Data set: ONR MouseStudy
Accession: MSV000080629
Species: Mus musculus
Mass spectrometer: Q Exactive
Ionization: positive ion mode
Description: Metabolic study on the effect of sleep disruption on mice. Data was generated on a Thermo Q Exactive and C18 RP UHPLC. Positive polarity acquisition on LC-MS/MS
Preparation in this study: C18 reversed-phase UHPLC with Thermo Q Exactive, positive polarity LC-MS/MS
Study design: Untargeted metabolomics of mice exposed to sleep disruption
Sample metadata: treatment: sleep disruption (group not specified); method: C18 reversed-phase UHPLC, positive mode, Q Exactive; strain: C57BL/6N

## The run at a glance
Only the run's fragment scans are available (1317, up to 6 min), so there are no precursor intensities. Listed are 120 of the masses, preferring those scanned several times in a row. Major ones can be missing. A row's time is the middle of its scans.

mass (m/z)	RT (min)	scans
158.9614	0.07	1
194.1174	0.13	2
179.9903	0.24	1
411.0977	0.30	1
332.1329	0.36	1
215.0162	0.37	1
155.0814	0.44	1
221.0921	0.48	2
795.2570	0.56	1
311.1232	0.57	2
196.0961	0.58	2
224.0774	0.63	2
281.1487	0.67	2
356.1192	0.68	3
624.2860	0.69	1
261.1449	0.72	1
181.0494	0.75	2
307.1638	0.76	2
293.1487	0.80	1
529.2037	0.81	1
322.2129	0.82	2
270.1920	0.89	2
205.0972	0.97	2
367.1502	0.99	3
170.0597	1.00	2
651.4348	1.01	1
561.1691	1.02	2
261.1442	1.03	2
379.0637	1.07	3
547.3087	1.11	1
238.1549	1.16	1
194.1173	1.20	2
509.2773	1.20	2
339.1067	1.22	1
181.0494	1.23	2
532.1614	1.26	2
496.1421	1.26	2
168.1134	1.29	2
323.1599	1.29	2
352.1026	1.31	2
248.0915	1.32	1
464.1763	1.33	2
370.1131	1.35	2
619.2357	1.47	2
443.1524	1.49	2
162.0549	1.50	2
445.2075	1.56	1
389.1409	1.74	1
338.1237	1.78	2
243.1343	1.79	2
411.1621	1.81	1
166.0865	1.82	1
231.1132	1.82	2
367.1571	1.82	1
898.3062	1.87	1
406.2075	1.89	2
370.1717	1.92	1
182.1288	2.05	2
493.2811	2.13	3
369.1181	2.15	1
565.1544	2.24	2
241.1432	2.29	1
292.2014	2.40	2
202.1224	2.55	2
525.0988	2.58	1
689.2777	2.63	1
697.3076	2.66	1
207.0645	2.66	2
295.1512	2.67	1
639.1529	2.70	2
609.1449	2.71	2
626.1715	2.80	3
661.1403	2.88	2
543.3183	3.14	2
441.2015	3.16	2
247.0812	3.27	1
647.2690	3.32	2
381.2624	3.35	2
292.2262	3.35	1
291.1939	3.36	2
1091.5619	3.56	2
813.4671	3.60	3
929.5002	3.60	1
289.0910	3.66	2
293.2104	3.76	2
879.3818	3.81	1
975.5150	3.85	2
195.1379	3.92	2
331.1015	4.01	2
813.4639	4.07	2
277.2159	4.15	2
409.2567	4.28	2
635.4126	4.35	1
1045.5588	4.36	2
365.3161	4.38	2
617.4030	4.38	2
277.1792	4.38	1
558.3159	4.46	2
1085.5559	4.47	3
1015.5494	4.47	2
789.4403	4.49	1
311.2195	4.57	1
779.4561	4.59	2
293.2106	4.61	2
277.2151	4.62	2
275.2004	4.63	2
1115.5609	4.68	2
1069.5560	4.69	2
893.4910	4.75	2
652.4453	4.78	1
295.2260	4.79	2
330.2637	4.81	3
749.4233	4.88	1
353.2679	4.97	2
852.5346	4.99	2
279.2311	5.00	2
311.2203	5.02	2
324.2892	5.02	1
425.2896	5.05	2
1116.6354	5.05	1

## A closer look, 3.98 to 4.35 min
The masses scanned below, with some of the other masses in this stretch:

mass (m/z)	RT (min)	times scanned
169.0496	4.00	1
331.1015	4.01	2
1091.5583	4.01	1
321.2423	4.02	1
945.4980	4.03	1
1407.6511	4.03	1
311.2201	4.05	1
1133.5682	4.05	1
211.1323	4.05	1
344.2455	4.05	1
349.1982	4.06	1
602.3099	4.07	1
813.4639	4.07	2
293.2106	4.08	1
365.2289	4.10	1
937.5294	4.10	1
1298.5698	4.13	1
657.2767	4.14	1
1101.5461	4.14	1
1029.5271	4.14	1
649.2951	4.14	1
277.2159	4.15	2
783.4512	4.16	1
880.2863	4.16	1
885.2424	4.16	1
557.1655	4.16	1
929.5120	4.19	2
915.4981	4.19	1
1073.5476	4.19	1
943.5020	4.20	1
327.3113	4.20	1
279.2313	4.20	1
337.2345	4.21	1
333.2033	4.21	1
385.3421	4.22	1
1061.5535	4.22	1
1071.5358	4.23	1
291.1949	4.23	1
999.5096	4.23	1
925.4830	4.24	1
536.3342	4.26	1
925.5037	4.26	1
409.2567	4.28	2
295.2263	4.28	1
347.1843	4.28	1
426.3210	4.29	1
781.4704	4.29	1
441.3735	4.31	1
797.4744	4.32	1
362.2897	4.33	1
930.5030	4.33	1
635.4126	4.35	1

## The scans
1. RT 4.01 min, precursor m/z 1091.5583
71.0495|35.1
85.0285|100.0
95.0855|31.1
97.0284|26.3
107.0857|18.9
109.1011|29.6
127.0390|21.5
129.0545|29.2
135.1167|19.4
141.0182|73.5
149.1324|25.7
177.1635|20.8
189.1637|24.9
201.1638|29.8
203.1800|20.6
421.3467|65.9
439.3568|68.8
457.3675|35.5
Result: Small ions: 149.1324 C11H17+, 135.1167 C10H15+, 109.1011 C8H13+, 107.0857 C8H11+, 95.0855 C7H11+, 85.0285 C4H5O2+, 71.0495 C4H7O+. No confident formula. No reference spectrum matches.

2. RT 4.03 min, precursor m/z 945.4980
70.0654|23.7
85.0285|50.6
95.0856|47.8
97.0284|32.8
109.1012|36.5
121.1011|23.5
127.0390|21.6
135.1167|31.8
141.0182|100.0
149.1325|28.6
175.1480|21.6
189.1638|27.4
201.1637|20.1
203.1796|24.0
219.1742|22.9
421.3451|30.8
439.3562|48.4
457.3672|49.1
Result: Small ions: 149.1325 C11H17+, 135.1167 C10H15+, 121.1011 C9H13+, 109.1012 C8H13+, 95.0856 C7H11+, 85.0285 C4H5O2+, 70.0654 C4H8N+. No confident formula. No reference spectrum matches.

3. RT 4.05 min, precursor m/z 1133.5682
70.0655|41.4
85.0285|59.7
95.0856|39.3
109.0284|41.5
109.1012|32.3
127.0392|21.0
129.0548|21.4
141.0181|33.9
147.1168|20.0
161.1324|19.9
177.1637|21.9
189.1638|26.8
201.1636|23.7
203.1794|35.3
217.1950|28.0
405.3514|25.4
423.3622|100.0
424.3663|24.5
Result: Small ions: 161.1324 C12H17+, 147.1168 C11H15+, 127.0392 C6H7O3+, 109.1012 C8H13+, 95.0856 C7H11+, 85.0285 C4H5O2+, 70.0655 C4H8N+. No confident formula. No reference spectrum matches.

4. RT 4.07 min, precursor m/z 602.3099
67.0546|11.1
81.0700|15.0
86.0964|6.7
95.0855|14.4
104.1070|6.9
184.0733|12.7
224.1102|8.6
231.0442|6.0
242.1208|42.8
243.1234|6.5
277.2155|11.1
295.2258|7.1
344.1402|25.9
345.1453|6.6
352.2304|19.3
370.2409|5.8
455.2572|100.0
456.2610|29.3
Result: Tentative composition C28H48N3O9S+. This spectrum alone may not be enough to confirm it.
Peak formulas, by exact mass:
  455.2572: C23H39N2O5S+
  370.2409: C20H36NO3S+
  352.2304: C20H34NO2S+
  344.1402: C15H24N2O5S+•
  295.2258: C18H31O3+
  277.2155: C18H29O2+
  242.1208: C12H20NO2S+
  224.1102: C12H18NOS+
  104.1070: C5H14NO+
  95.0855: C7H11+
  86.0964: C5H12N+
  81.0700: C6H9+
  67.0546: C5H7+

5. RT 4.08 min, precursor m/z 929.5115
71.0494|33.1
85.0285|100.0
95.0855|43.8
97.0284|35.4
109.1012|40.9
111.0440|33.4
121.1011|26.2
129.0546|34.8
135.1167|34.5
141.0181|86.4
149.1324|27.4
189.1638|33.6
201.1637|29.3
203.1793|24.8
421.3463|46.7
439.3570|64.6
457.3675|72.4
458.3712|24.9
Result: Small ions: 149.1324 C11H17+, 135.1167 C10H15+, 121.1011 C9H13+, 109.1012 C8H13+, 95.0855 C7H11+, 85.0285 C4H5O2+, 71.0494 C4H7O+. No confident formula. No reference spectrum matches.

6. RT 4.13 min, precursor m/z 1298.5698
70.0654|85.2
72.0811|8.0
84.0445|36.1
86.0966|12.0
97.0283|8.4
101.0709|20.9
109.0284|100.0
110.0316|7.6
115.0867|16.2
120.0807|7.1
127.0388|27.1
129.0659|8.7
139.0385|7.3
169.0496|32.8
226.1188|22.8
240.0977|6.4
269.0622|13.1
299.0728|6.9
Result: Small ions: 120.0807 C8H10N+, 115.0867 C5H11N2O+, 101.0709 C4H9N2O+, 86.0966 C5H12N+, 84.0445 C4H6NO+, 72.0811 C4H10N+, 70.0654 C4H8N+. No confident formula. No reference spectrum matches.

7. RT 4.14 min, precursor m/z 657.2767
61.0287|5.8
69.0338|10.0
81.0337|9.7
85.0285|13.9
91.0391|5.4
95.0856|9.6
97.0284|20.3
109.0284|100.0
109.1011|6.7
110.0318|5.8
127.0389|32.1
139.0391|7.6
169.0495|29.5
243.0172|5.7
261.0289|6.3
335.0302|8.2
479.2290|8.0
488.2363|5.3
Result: Small ions: 109.1011 C8H13+, 95.0856 C7H11+, 91.0391 C3H7O3+, 85.0285 C4H5O2+, 69.0338 C4H5O+, 61.0287 C2H5O2+. No confident formula. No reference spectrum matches.

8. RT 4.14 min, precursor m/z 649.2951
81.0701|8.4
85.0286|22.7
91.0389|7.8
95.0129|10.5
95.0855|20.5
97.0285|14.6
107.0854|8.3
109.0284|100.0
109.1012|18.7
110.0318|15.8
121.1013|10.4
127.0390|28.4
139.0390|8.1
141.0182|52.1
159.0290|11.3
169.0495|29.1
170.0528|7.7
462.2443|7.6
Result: Small ions: 121.1013 C9H13+, 109.1012 C8H13+, 107.0854 C8H11+, 95.0855 C7H11+, 95.0129 C5H3O2+, 91.0389 C3H7O3+, 85.0286 C4H5O2+, 81.0701 C6H9+. No confident formula. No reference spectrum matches.

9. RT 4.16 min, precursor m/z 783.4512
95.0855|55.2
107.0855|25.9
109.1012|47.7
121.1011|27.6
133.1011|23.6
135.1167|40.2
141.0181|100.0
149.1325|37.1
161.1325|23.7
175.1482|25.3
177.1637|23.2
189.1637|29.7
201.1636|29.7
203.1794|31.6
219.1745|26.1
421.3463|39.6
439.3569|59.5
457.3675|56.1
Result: C41H67O14+; most likely C41H66O14 as [M+H]+. No structure assigned. Likely class: Prenol lipids.
Peak formulas, by exact mass:
  457.3675: C30H49O3+
  439.3569: C30H47O2+
  421.3463: C30H45O+
  219.1745: C15H23O+
  203.1794: C15H23+
  201.1636: C15H21+
  189.1637: C14H21+
  177.1637: C13H21+
  175.1482: C13H19+
  161.1325: C12H17+
  149.1325: C11H17+
  141.0181: C6H5O4+
  135.1167: C10H15+
  133.1011: C10H13+
  121.1011: C9H13+
  109.1012: C8H13+
  107.0855: C8H11+
  95.0855: C7H11+

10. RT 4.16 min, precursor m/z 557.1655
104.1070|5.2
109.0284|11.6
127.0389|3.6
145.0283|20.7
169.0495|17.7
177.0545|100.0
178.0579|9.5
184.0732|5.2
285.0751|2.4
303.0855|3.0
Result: Composition C28H29O12+; not identified further. Likely class: Cinnamic acids and derivatives.
Peak formulas, by exact mass:
  177.0545: C10H9O3+
  169.0495: C8H9O4+
  145.0283: C9H5O2+
  109.0284: C6H5O2+

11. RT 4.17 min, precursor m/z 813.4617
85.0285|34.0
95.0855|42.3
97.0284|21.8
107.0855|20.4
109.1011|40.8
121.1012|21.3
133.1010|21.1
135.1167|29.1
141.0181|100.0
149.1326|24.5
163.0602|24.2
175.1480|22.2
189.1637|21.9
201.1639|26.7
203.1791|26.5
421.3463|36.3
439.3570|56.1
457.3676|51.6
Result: Small ions: 149.1326 C11H17+, 135.1167 C10H15+, 133.1010 C10H13+, 121.1012 C9H13+, 109.1011 C8H13+, 107.0855 C8H11+, 95.0855 C7H11+, 85.0285 C4H5O2+. No confident formula. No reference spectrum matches.

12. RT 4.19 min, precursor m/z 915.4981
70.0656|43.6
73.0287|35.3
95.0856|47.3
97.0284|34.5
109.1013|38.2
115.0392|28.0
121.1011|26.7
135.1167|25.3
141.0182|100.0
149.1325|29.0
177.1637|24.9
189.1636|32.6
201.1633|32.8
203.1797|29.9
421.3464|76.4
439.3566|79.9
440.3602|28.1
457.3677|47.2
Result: Small ions: 149.1325 C11H17+, 135.1167 C10H15+, 121.1011 C9H13+, 115.0392 C5H7O3+, 109.1013 C8H13+, 95.0856 C7H11+, 73.0287 C3H5O2+, 70.0656 C4H8N+. No confident formula. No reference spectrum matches.

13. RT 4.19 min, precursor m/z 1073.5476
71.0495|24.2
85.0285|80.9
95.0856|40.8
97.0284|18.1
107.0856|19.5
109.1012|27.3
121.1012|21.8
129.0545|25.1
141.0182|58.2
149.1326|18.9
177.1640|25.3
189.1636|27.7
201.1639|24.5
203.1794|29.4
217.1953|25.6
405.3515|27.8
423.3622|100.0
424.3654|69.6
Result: Small ions: 149.1326 C11H17+, 121.1012 C9H13+, 109.1012 C8H13+, 107.0856 C8H11+, 95.0856 C7H11+, 85.0285 C4H5O2+, 71.0495 C4H7O+. No confident formula. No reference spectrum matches.

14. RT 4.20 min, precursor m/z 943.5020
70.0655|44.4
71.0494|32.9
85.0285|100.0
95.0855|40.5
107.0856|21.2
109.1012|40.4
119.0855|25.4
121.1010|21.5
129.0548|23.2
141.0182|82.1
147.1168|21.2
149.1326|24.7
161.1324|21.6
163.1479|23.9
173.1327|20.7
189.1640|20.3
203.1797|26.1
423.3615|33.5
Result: Small ions: 173.1327 C13H17+, 163.1479 C12H19+, 161.1324 C12H17+, 149.1326 C11H17+, 147.1168 C11H15+, 129.0548 C6H9O3+, 121.1010 C9H13+, 119.0855 C9H11+, 109.1012 C8H13+, 107.0856 C8H11+, 95.0855 C7H11+, 85.0285 C4H5O2+, 71.0494 C4H7O+, 70.0655 C4H8N+. No confident formula. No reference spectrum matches.

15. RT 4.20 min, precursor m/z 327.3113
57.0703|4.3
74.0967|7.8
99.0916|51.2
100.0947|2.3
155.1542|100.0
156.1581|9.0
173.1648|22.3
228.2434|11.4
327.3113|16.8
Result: Candidate ion formulas, none certain: C18H39N4O+ 0.59. Top candidate: [M+H]+ of C18H38N4O. Under C18H39N4O+: assigned product ions: 228.2434 C13H30N3+, 173.1648 C9H21N2O+, 155.1542 C9H19N2+, 99.0916 C5H11N2+, 74.0967 C4H12N+, 57.0703 C4H9+. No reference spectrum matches.

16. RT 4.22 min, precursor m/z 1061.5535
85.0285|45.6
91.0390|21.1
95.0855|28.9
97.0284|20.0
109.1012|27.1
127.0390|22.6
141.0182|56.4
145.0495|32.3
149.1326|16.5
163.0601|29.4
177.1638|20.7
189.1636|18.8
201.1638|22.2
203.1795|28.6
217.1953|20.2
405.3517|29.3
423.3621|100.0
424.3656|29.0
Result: Composition C52H85O22+; not identified further.
Peak formulas, by exact mass:
  423.3621: C30H47O+
  405.3517: C30H45+
  217.1953: C16H25+
  203.1795: C15H23+
  201.1638: C15H21+
  189.1636: C14H21+
  177.1638: C13H21+
  163.0601: C6H11O5+
  149.1326: C11H17+
  145.0495: C6H9O4+
  141.0182: C6H5O4+
  127.0390: C6H7O3+
  109.1012: C8H13+
  97.0284: C5H5O2+
  95.0855: C7H11+
  91.0390: C3H7O3+
  85.0285: C4H5O2+

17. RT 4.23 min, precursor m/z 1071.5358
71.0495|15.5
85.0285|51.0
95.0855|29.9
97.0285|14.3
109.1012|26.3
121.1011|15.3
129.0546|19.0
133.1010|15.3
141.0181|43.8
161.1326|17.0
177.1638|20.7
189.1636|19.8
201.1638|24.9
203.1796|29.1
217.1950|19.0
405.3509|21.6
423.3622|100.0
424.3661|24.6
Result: Small ions: 161.1326 C12H17+, 133.1010 C10H13+, 121.1011 C9H13+, 109.1012 C8H13+, 95.0855 C7H11+, 85.0285 C4H5O2+, 71.0495 C4H7O+. No confident formula. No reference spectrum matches.

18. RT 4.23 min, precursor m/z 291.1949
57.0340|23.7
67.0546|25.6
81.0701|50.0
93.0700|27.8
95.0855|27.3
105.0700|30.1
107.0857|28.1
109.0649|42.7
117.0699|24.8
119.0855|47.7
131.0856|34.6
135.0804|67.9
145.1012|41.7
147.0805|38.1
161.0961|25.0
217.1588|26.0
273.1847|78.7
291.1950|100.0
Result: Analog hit: FA 18:3;O2 | [M+H-H2O]+ | delta -2.0157 | -H2. Ion formula C18H27O3+. Treat the relationship as a lead only.
Peak formulas, by exact mass:
  291.1950: precursor
  273.1847: C18H25O2+ (H2O lost)
  161.0961: C11H13O+
  147.0805: C10H11O+
  145.1012: C11H13+
  135.0804: C9H11O+
  131.0856: C10H11+
  119.0855: C9H11+
  117.0699: C9H9+
  109.0649: C7H9O+
  107.0857: C8H11+
  105.0700: C8H9+
  95.0855: C7H11+
  93.0700: C7H9+
  81.0701: C6H9+
  67.0546: C5H7+
  57.0340: C3H5O+

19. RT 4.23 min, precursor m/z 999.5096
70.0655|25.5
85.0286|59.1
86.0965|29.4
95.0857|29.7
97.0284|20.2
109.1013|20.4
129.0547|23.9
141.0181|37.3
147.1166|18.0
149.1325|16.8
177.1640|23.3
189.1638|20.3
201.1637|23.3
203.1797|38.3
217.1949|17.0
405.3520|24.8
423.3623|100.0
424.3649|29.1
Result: Small ions: 149.1325 C11H17+, 147.1166 C11H15+, 109.1013 C8H13+, 95.0857 C7H11+, 86.0965 C5H12N+, 85.0286 C4H5O2+, 70.0655 C4H8N+. No confident formula. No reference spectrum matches.

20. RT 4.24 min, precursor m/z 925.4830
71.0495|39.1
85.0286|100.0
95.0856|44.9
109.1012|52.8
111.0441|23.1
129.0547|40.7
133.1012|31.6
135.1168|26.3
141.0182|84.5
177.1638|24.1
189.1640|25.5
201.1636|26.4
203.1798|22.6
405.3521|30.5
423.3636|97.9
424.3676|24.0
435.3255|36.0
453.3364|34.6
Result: Small ions: 135.1168 C10H15+, 133.1012 C10H13+, 109.1012 C8H13+, 95.0856 C7H11+, 85.0286 C4H5O2+, 71.0495 C4H7O+. No confident formula. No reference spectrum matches.

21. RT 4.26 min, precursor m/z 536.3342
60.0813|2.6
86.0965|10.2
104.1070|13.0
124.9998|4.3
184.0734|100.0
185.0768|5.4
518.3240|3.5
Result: Tentatively the lipid LPC 18:2;O (C26H50NO8P, [M+H]+).
Peak formulas, by exact mass:
  184.0734: C5H15NO4P+
  124.9998: C2H6O4P+
  104.1070: C5H14NO+
  86.0965: C5H12N+

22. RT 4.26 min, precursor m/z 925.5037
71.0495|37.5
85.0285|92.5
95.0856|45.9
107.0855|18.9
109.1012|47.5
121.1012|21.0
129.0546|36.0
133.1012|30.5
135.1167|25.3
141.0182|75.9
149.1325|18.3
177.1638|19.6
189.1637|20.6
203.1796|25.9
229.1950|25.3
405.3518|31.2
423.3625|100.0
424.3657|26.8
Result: Small ions: 149.1325 C11H17+, 135.1167 C10H15+, 133.1012 C10H13+, 121.1012 C9H13+, 109.1012 C8H13+, 107.0855 C8H11+, 95.0856 C7H11+, 85.0285 C4H5O2+, 71.0495 C4H7O+. No confident formula. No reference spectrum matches.

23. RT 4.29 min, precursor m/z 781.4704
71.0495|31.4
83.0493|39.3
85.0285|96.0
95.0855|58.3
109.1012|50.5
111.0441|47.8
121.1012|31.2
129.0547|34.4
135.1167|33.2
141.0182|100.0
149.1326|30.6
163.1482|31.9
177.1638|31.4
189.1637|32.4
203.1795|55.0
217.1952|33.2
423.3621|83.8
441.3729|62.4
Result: C42H69O13+; most likely C42H68O13 as [M+H]+. No structure assigned.
Peak formulas, by exact mass:
  441.3729: C30H49O2+
  423.3621: C30H47O+
  217.1952: C16H25+
  203.1795: C15H23+
  189.1637: C14H21+
  177.1638: C13H21+
  163.1482: C12H19+
  149.1326: C11H17+
  141.0182: C6H5O4+
  135.1167: C10H15+
  129.0547: C6H9O3+
  121.1012: C9H13+
  111.0441: C6H7O2+
  109.1012: C8H13+
  95.0855: C7H11+
  85.0285: C4H5O2+
  83.0493: C5H7O+
  71.0495: C4H7O+

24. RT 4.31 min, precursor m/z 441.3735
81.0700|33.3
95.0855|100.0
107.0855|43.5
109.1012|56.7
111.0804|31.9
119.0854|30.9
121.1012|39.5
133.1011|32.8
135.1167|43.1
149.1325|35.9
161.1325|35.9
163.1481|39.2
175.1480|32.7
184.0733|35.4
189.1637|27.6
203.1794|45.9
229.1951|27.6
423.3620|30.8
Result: C30H48O2, seen as [M+H]+. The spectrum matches Soyaspongenol C, CC1(C)C=CC2(C)CCC3(C)C(=CCC4C5(C)CCC(O)C(C)(CO)C5CCC43C)C2C1 (MSI level 2). Compound class: Lipids and lipid-like molecules / Prenol lipids.
Peak formulas, by exact mass:
  423.3620: C30H47O+ (H2O lost)
  229.1951: C17H25+
  203.1794: C15H23+
  189.1637: C14H21+
  175.1480: C13H19+
  163.1481: C12H19+
  161.1325: C12H17+
  149.1325: C11H17+
  135.1167: C10H15+
  133.1011: C10H13+
  121.1012: C9H13+
  119.0854: C9H11+
  111.0804: C7H11O+
  109.1012: C8H13+
  107.0855: C8H11+
  95.0855: C7H11+
  81.0700: C6H9+

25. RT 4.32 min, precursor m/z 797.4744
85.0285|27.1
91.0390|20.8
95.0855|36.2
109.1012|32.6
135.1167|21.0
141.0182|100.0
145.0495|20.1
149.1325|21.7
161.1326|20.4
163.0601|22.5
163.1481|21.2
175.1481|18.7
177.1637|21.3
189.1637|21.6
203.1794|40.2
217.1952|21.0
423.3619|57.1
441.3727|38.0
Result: Tentatively Soyasaponin III, CC1(C)CC(O)C2(C)CCC3(C)C(=CCC4C5(C)CCC(OC6OC(C(=O)O)C(O)C(O)C6OC6OC(CO)C(O)C(O)C6O)C(C)(CO)C5CCC43C)C2C1 or a related isomer (C42H68O14, [M+H]+).
Ranked candidates for C42H68O14 [M+H]+:
  Soyasaponin III, CC1(C)CC(O)C2(C)CCC3(C)C(=CCC4C5(C)CCC(OC6OC(C(=O)O)C(O)C(O)C6OC6OC(CO)C(O)C(O)C6O)C(C)(CO)C5CCC43C)C2C1, p=29%
  none of these, p=71%
Peak formulas, by exact mass:
  441.3727: C30H49O2+
  423.3619: C30H47O+
  217.1952: C16H25+
  203.1794: C15H23+
  189.1637: C14H21+
  177.1637: C13H21+
  175.1481: C13H19+
  163.1481: C12H19+
  163.0601: C6H11O5+
  161.1326: C12H17+
  149.1325: C11H17+
  145.0495: C6H9O4+
  141.0182: C6H5O4+
  135.1167: C10H15+
  109.1012: C8H13+
  95.0855: C7H11+
  91.0390: C3H7O3+
  85.0285: C4H5O2+

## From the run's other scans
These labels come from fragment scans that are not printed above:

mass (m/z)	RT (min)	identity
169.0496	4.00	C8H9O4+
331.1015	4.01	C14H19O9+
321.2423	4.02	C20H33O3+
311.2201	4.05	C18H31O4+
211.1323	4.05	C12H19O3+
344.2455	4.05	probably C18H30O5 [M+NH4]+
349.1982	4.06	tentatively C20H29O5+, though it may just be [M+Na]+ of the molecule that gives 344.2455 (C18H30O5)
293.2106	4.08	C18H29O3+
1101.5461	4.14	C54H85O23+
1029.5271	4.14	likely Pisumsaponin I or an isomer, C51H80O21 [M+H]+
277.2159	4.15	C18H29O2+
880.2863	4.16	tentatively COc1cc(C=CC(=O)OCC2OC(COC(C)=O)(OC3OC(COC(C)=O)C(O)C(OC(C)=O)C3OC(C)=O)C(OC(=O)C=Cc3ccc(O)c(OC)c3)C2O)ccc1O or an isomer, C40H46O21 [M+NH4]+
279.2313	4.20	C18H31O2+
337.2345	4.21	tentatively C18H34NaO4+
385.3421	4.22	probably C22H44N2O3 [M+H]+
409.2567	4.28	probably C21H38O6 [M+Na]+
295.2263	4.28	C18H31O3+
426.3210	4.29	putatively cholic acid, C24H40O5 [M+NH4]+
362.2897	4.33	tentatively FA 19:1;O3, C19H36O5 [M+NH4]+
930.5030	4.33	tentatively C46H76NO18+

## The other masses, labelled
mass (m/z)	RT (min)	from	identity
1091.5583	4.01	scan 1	not assigned
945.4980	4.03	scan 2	not assigned
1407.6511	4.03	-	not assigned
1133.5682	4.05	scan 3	not assigned
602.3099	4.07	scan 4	tentatively C28H48N3O9S+
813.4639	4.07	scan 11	not assigned
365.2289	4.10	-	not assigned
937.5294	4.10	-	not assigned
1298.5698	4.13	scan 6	not assigned
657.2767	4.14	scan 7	not assigned
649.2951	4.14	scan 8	not assigned
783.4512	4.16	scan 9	probably C41H66O14 [M+H]+
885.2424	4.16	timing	probably [M+Na]+ of the molecule that gives 880.2863 (C40H46O21)
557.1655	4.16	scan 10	C28H29O12+
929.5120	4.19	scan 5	not assigned
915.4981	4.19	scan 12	not assigned
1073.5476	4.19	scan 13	not assigned
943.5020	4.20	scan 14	not assigned
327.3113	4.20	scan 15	not assigned
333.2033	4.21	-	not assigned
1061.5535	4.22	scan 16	C52H85O22+
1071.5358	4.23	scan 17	not assigned
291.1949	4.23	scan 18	C18H27O3+
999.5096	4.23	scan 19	not assigned
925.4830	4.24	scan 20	not assigned
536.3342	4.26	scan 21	tentatively LPC 18:2;O, C26H50NO8P [M+H]+
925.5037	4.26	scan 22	not assigned
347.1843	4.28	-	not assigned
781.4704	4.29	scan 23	probably C42H68O13 [M+H]+
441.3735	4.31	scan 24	putatively Soyaspongenol C, C30H48O2 [M+H]+
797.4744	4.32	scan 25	tentatively Soyasaponin III or an isomer, C42H68O14 [M+H]+
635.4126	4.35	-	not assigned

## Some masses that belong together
- At 4.16 min, 2 masses probably come from one molecule, tentatively COc1cc(C=CC(=O)OCC2OC(COC(C)=O)(OC3OC(COC(C)=O)C(O)C(OC(C)=O)C3OC(C)=O)C(OC(=O)C=Cc3ccc(O)c(OC)c3)C2O)ccc1O or an isomer (C40H46O21): 880.2863 [M+NH4]+ and 885.2424 [M+Na]+.